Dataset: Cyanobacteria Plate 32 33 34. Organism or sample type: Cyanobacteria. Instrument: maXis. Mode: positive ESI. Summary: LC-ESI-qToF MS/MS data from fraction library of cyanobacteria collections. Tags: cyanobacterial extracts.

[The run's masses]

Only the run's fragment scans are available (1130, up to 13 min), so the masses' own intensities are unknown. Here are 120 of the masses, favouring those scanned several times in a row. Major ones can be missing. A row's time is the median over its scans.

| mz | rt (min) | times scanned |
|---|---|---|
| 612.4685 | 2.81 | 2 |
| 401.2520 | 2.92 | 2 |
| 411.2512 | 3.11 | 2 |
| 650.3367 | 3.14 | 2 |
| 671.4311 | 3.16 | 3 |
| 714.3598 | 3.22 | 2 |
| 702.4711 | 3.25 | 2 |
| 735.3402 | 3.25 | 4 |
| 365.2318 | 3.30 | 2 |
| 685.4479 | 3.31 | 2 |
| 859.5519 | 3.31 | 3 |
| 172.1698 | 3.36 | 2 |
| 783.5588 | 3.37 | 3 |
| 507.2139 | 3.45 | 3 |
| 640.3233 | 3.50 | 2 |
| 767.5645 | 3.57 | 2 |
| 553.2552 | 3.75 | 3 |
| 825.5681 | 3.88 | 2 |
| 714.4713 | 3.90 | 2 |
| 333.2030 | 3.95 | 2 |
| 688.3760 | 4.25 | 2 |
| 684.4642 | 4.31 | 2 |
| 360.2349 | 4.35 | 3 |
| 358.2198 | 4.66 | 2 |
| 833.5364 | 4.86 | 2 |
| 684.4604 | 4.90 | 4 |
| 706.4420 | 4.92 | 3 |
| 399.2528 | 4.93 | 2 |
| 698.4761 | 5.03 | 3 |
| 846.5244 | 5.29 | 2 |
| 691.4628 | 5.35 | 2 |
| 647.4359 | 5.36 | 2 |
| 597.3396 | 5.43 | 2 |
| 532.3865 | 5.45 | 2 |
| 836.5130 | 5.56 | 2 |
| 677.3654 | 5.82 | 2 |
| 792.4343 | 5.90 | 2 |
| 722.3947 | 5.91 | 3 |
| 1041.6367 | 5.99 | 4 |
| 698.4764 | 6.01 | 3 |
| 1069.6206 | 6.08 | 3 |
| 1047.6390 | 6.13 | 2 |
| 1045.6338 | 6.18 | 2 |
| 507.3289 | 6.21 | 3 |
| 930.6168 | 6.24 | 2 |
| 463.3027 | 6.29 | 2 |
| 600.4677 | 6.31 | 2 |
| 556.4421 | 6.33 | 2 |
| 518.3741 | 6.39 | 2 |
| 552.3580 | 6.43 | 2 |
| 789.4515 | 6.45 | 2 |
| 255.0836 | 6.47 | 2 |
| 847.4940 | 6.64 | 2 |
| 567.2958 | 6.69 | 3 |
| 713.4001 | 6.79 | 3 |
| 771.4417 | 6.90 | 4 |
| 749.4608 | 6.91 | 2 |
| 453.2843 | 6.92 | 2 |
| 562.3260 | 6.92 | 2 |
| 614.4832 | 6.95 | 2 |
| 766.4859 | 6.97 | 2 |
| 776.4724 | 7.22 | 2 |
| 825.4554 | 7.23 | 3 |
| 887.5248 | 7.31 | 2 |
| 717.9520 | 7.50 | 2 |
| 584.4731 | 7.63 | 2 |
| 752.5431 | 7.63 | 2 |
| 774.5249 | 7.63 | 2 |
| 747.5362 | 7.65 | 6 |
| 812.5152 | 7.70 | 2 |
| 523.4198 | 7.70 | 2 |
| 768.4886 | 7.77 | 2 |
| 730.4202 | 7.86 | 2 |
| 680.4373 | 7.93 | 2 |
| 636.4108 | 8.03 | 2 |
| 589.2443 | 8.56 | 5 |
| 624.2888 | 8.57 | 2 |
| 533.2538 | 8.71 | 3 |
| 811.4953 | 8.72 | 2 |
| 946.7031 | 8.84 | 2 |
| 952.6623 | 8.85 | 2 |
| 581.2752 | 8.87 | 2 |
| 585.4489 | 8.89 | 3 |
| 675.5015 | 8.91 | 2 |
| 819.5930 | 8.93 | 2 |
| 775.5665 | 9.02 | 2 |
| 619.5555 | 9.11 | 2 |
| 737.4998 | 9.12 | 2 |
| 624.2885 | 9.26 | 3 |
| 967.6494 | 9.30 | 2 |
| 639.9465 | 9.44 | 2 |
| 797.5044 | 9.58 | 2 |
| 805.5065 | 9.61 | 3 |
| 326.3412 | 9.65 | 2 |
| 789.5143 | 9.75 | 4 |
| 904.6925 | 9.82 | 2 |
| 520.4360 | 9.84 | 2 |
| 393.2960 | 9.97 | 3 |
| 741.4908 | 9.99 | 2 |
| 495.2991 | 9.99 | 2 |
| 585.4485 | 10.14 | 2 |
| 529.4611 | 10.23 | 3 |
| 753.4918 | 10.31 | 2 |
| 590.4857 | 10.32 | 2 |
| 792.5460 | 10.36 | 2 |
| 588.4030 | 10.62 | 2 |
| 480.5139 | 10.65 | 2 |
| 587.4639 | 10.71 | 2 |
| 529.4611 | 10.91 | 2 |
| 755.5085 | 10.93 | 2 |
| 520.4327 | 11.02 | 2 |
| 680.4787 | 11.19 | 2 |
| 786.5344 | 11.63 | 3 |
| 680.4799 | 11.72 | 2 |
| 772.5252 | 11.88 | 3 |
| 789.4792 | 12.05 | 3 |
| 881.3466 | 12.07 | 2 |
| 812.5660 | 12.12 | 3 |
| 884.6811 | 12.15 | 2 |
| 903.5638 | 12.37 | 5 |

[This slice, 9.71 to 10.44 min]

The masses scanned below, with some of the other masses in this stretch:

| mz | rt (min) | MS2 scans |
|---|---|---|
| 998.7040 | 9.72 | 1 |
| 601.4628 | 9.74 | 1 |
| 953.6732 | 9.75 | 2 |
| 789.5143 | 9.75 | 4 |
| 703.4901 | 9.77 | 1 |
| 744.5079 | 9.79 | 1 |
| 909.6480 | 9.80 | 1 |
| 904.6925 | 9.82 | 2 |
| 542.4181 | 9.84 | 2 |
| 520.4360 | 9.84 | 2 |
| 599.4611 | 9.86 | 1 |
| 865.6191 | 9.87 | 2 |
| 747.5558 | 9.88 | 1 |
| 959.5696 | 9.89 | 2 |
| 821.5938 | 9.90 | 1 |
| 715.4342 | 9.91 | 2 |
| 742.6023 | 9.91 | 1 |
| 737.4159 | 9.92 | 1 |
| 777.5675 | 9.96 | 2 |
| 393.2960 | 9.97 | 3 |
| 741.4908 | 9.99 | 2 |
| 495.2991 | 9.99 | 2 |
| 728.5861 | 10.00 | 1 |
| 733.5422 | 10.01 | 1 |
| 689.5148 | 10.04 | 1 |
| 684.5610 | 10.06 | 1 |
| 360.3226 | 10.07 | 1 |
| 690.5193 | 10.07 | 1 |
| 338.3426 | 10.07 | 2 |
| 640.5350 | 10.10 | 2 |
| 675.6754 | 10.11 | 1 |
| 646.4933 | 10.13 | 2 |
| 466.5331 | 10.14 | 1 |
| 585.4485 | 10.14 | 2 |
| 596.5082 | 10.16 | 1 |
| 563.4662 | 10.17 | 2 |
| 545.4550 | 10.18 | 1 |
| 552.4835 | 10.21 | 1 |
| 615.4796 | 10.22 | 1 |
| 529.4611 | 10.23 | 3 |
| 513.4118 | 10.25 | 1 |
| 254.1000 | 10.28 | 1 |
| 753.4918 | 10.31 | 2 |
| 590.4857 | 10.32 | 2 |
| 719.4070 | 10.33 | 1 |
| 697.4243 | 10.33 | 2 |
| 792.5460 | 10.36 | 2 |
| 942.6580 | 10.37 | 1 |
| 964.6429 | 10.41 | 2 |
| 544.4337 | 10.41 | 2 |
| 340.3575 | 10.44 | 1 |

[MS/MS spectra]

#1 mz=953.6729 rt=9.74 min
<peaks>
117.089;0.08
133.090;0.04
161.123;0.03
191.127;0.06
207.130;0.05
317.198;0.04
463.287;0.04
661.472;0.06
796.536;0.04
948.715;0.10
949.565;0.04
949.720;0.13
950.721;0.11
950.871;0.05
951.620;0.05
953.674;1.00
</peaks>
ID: Ion formula probably C48H98NaO16+. This ion alone may not settle the call.

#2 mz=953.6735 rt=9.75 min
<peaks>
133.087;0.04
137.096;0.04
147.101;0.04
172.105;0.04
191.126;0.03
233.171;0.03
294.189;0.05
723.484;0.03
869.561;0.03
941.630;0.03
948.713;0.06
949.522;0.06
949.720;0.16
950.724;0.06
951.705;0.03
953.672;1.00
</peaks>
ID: Ion formula probably C48H98NaO16+. This ion alone may not settle the call.

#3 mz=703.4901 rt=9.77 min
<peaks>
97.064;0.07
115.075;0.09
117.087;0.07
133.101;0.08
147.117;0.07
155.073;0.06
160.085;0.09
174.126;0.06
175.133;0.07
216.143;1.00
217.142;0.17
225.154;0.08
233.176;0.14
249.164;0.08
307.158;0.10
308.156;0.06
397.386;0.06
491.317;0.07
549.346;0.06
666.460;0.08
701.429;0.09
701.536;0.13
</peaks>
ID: Small ions: 147.117 C11H15+, 133.101 C10H13+.

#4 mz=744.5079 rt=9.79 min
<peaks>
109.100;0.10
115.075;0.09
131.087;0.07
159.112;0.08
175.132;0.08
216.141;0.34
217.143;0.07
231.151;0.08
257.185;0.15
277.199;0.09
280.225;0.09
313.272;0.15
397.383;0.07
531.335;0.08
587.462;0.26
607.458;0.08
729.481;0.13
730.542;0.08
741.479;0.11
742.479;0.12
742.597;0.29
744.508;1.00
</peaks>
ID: Unassigned.

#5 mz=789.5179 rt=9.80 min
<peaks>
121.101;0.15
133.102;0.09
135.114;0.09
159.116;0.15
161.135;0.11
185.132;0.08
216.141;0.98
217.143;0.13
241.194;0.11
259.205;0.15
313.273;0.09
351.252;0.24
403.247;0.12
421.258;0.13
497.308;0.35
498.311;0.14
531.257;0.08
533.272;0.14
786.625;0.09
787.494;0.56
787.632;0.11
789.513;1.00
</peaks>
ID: Small ions: 159.116 C12H15+, 121.101 C9H13+.

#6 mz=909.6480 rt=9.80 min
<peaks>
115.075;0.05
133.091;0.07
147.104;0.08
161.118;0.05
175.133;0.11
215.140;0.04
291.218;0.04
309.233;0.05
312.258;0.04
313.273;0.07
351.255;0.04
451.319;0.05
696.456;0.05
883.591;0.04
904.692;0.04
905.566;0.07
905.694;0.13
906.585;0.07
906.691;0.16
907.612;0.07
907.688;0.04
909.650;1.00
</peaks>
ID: Ion formula probably C46H94NaO15+. This ion alone may not settle the call.

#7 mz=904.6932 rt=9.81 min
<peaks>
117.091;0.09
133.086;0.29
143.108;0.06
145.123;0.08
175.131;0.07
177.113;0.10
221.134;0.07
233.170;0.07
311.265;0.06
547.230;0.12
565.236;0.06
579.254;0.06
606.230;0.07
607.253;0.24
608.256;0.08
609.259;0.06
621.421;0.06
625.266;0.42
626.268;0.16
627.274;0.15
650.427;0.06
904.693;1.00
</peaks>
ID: Ion formula probably C46H98NO15+. This scan alone may not settle the call.

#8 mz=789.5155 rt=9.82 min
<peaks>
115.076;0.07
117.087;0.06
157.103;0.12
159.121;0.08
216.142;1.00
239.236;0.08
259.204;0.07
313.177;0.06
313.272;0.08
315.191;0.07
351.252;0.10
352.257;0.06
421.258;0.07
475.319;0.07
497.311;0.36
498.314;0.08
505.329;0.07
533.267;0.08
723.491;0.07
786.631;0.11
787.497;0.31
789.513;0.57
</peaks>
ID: Small ions: 115.076 C6H11O2+.

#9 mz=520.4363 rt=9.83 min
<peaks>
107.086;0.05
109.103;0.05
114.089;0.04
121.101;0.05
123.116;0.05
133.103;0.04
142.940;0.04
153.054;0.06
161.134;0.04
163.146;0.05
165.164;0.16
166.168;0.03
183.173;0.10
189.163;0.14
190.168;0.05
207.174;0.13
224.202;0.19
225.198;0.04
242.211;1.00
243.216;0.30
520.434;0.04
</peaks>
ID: Formula candidates: C32H58NO4+, score 0.67; C29H62NO4S+, score 0.14. If C32H58NO4+: fragment formulas: 242.211 C14H28NO2+, 224.202 C14H26NO+, 207.174 C14H23O+, 189.163 C14H21+, 183.173 C12H23O+, 165.164 C12H21+, 153.054 C8H9O3+, 123.116 C9H15+, 121.101 C9H13+, 107.086 C8H11+.

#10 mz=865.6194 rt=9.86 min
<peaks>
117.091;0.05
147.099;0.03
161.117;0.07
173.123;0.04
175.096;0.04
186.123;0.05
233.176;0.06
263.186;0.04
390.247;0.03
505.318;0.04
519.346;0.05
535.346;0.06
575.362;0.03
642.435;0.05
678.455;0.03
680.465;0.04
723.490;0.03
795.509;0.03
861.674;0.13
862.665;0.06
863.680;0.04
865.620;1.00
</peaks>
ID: Ion formula probably C44H90NaO14+. This ion alone may not settle the call.

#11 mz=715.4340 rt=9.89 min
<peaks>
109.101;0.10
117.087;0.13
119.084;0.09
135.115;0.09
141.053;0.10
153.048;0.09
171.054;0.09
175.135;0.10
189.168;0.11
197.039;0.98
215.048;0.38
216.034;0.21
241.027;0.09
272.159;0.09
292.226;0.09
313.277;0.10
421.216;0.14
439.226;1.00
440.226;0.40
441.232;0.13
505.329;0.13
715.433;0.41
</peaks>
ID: Small ions: 109.101 C8H13+.

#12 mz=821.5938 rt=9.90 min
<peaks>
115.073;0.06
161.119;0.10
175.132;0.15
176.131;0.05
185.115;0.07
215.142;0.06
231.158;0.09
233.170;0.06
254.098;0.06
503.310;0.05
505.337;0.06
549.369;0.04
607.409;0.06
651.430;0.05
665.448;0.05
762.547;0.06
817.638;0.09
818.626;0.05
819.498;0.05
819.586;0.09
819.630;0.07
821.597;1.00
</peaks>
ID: Ion formula probably C42H86NaO13+. This ion alone may not settle the call.

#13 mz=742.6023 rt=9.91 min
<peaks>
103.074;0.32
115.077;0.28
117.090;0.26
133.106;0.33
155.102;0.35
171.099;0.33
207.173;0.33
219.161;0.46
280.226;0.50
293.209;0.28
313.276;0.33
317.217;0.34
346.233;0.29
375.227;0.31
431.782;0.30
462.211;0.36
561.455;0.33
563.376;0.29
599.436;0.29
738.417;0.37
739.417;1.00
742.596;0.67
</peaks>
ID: No annotation.

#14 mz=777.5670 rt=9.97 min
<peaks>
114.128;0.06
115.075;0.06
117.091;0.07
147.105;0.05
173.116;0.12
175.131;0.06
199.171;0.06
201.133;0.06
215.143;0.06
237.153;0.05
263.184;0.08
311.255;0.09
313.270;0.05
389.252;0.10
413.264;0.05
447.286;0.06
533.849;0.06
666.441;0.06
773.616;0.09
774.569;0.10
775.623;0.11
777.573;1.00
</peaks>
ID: Ion formula probably C40H82NaO12+. This ion alone may not settle the call.

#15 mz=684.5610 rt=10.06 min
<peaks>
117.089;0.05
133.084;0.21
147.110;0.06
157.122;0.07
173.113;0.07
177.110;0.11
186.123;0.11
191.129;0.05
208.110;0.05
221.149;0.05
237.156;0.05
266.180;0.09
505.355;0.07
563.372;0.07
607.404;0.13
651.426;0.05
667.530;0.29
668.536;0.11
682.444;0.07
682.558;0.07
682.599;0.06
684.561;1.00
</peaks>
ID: Composition C36H78NO10+; not identified further. This scan alone may not settle the call.

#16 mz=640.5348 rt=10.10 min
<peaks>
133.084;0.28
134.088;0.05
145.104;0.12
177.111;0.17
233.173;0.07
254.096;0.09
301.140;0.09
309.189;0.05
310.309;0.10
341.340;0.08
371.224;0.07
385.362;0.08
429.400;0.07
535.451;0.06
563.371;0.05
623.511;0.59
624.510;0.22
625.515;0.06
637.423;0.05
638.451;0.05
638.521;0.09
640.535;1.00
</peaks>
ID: Ion formula probably C34H74NO9+. This scan alone may not settle the call.

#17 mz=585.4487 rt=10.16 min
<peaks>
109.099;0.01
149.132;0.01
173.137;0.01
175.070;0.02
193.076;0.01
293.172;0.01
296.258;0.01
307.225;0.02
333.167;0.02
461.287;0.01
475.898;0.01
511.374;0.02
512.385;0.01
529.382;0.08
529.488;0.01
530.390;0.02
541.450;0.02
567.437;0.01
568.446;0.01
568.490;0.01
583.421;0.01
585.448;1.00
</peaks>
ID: Formula candidates: C32H61N2O7+, score 0.24. Neutral losses: H2O to 567.437. Small ions: 149.132 C11H17+.

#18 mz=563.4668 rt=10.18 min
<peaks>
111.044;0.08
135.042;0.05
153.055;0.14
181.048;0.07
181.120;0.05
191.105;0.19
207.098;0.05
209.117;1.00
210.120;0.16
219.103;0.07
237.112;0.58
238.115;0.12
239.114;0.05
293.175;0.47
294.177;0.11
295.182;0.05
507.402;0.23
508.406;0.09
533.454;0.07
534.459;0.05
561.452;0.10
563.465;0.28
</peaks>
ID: Ion C35H63O5+, likely [M+H]+ of C35H62O5; structure open. Confidence 0.92.
Assigned peaks:
  563.465 C35H63O5+ (precursor)
  533.454 C34H61O4+ (loss of CH2O)
  507.402 C31H55O5+ (loss of C4H8)
  293.175 C17H25O4+
  237.112 C13H17O4+
  219.103 C13H15O3+
  209.117 C12H17O3+
  191.105 C12H15O2+
  181.048 C9H9O4+
  153.055 C8H9O3+
  111.044 C6H7O2+

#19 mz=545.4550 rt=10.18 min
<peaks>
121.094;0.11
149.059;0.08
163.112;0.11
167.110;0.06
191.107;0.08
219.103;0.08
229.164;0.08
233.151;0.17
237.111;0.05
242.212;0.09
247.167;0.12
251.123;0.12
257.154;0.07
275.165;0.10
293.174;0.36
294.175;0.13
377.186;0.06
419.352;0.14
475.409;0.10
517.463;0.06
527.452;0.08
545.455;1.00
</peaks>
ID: Ion formula probably C35H61O4+. This ion alone may not settle the call.

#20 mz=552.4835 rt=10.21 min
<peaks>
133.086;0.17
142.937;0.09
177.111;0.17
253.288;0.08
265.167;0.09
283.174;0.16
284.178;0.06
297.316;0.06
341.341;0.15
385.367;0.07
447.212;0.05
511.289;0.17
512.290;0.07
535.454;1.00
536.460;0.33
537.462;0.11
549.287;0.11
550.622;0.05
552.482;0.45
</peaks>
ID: Ion C30H66NO7+, likely [M+NH4]+ of C30H62O7; structure open. Confidence 0.94. Class: Organooxygen compounds.
Possible structures for C30H62O7 [M+NH4]+ (probability):
  CCCCCCCCCCCCCCCCCCOCCOCCOCCOCCOCCOCCO: 0.49
  none of these: 0.51
Assigned peaks:
  552.482 C30H66NO7+ (precursor)
  535.454 C30H63O7+ (loss of NH3)
  297.316 C20H41O+
  283.174 C12H27O7+
  253.288 C18H37+

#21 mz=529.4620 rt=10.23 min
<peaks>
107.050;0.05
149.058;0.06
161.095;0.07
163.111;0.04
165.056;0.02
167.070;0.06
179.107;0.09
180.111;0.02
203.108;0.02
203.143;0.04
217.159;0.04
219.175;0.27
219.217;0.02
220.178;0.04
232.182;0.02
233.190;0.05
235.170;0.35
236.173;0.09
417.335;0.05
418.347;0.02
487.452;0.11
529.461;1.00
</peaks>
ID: Neutral losses: C2H2O to 487.452. Small ions: 107.050 C7H7O+.

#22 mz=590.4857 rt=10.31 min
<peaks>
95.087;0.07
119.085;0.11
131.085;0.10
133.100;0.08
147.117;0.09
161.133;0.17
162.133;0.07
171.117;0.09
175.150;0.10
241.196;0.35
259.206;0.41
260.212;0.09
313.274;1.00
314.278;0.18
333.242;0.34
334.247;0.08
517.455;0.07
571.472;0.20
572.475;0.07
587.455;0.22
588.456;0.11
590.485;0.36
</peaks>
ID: Ion formula probably C37H65O5+.

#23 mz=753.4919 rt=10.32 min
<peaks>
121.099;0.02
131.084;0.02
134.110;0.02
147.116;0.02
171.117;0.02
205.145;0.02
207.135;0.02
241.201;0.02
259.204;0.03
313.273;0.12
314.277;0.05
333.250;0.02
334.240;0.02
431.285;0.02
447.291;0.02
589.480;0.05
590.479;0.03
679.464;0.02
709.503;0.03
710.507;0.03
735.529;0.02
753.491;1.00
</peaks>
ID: Ion formula probably C38H74O12P+. Confidence 0.59.
Assigned peaks:
  753.491 C38H74O12P+ (precursor)
  709.503 C37H74O10P+ (loss of CO2)
  589.480 C37H65O5+
  313.273 C19H37O3+
  259.204 C18H27O+
  171.117 C13H15+
  147.116 C11H15+
  134.110 C10H14+•
  131.084 C10H11+

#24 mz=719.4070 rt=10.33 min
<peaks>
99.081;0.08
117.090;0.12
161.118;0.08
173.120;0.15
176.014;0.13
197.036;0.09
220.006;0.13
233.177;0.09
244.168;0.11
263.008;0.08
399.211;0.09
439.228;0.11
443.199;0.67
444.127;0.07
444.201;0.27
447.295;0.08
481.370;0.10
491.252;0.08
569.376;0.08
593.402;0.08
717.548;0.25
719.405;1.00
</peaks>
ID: Small ions: 99.081 C6H11O+.

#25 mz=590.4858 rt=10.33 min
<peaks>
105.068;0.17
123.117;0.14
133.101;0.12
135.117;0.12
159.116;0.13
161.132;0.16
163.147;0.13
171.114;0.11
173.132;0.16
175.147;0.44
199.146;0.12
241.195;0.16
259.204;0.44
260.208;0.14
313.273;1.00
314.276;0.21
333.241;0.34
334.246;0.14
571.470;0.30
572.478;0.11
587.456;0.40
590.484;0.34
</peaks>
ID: Small ions: 173.132 C13H17+, 161.132 C12H17+, 135.117 C10H15+, 133.101 C10H13+, 123.117 C9H15+.

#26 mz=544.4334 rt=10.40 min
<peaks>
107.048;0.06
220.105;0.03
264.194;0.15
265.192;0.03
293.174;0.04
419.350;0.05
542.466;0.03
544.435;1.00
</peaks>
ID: Ion formula probably C32H59NNaO4+. This ion alone may not settle the call. Confidence 0.69.

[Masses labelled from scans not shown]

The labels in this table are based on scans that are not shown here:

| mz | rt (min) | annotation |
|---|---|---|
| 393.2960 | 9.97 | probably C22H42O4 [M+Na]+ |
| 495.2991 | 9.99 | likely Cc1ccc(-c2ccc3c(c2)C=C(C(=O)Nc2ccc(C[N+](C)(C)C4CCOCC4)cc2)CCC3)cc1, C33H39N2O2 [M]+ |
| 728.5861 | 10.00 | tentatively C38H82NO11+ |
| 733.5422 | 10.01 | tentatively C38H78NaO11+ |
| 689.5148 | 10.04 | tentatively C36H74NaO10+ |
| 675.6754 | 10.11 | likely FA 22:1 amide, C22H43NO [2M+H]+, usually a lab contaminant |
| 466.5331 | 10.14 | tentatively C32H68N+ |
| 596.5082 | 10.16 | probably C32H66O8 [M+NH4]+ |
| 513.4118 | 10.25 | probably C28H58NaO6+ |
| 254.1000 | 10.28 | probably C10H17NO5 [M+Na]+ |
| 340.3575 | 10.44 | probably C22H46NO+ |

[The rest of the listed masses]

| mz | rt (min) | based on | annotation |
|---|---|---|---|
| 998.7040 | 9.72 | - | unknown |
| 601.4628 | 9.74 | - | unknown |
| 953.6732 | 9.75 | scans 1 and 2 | tentatively C48H98NaO16+ |
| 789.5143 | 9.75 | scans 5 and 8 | unknown |
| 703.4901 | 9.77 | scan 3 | unknown |
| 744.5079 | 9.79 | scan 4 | unknown |
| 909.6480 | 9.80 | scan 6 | tentatively C46H94NaO15+ |
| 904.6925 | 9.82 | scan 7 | tentatively C46H98NO15+ |
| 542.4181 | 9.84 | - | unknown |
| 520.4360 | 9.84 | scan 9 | unknown |
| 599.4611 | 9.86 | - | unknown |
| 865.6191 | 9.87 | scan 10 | tentatively C44H90NaO14+ |
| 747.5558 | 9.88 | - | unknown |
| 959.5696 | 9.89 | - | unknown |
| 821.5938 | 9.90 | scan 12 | tentatively C42H86NaO13+ |
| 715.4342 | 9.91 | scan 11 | unknown |
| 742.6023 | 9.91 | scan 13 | unknown |
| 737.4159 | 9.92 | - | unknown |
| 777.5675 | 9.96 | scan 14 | tentatively C40H82NaO12+ |
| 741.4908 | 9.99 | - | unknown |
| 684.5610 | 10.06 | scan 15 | probably C36H78NO10+ |
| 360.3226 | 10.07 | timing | probably [M+Na]+ of the molecule that gives 675.6754 (likely FA 22:1 amide), usually a lab contaminant |
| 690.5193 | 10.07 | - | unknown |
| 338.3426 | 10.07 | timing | probably [M+H]+ of the molecule that gives 675.6754 (likely FA 22:1 amide), usually a lab contaminant |
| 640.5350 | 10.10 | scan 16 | tentatively C34H74NO9+ |
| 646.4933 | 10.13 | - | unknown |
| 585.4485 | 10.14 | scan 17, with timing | probably [M+Na]+ of the molecule that gives 563.4662 (C35H62O5) |
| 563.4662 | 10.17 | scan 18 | probably C35H62O5 [M+H]+ |
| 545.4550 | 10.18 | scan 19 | tentatively C35H61O4+ |
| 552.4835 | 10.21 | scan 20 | probably C30H62O7 [M+NH4]+ |
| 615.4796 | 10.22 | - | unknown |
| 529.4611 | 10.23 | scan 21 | unknown |
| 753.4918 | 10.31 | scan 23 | tentatively C38H74O12P+ |
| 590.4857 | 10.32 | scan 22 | perhaps an isotope peak of C37H65O5+ |
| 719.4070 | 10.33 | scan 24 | unknown |
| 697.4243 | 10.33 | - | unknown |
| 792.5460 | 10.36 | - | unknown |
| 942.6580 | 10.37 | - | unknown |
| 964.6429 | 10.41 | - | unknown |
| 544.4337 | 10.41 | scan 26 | tentatively C32H59NNaO4+ |

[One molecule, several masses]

- At 10.11 min, 3 masses probably come from one molecule, likely FA 22:1 amide (C22H43NO), usually a lab contaminant: 675.6754 [2M+H]+, 338.3426 [M+H]+ and 360.3226 [M+Na]+.
- At 10.17 min, 2 masses probably come from one molecule, C35H62O5: 563.4662 [M+H]+ and 585.4485 [M+Na]+.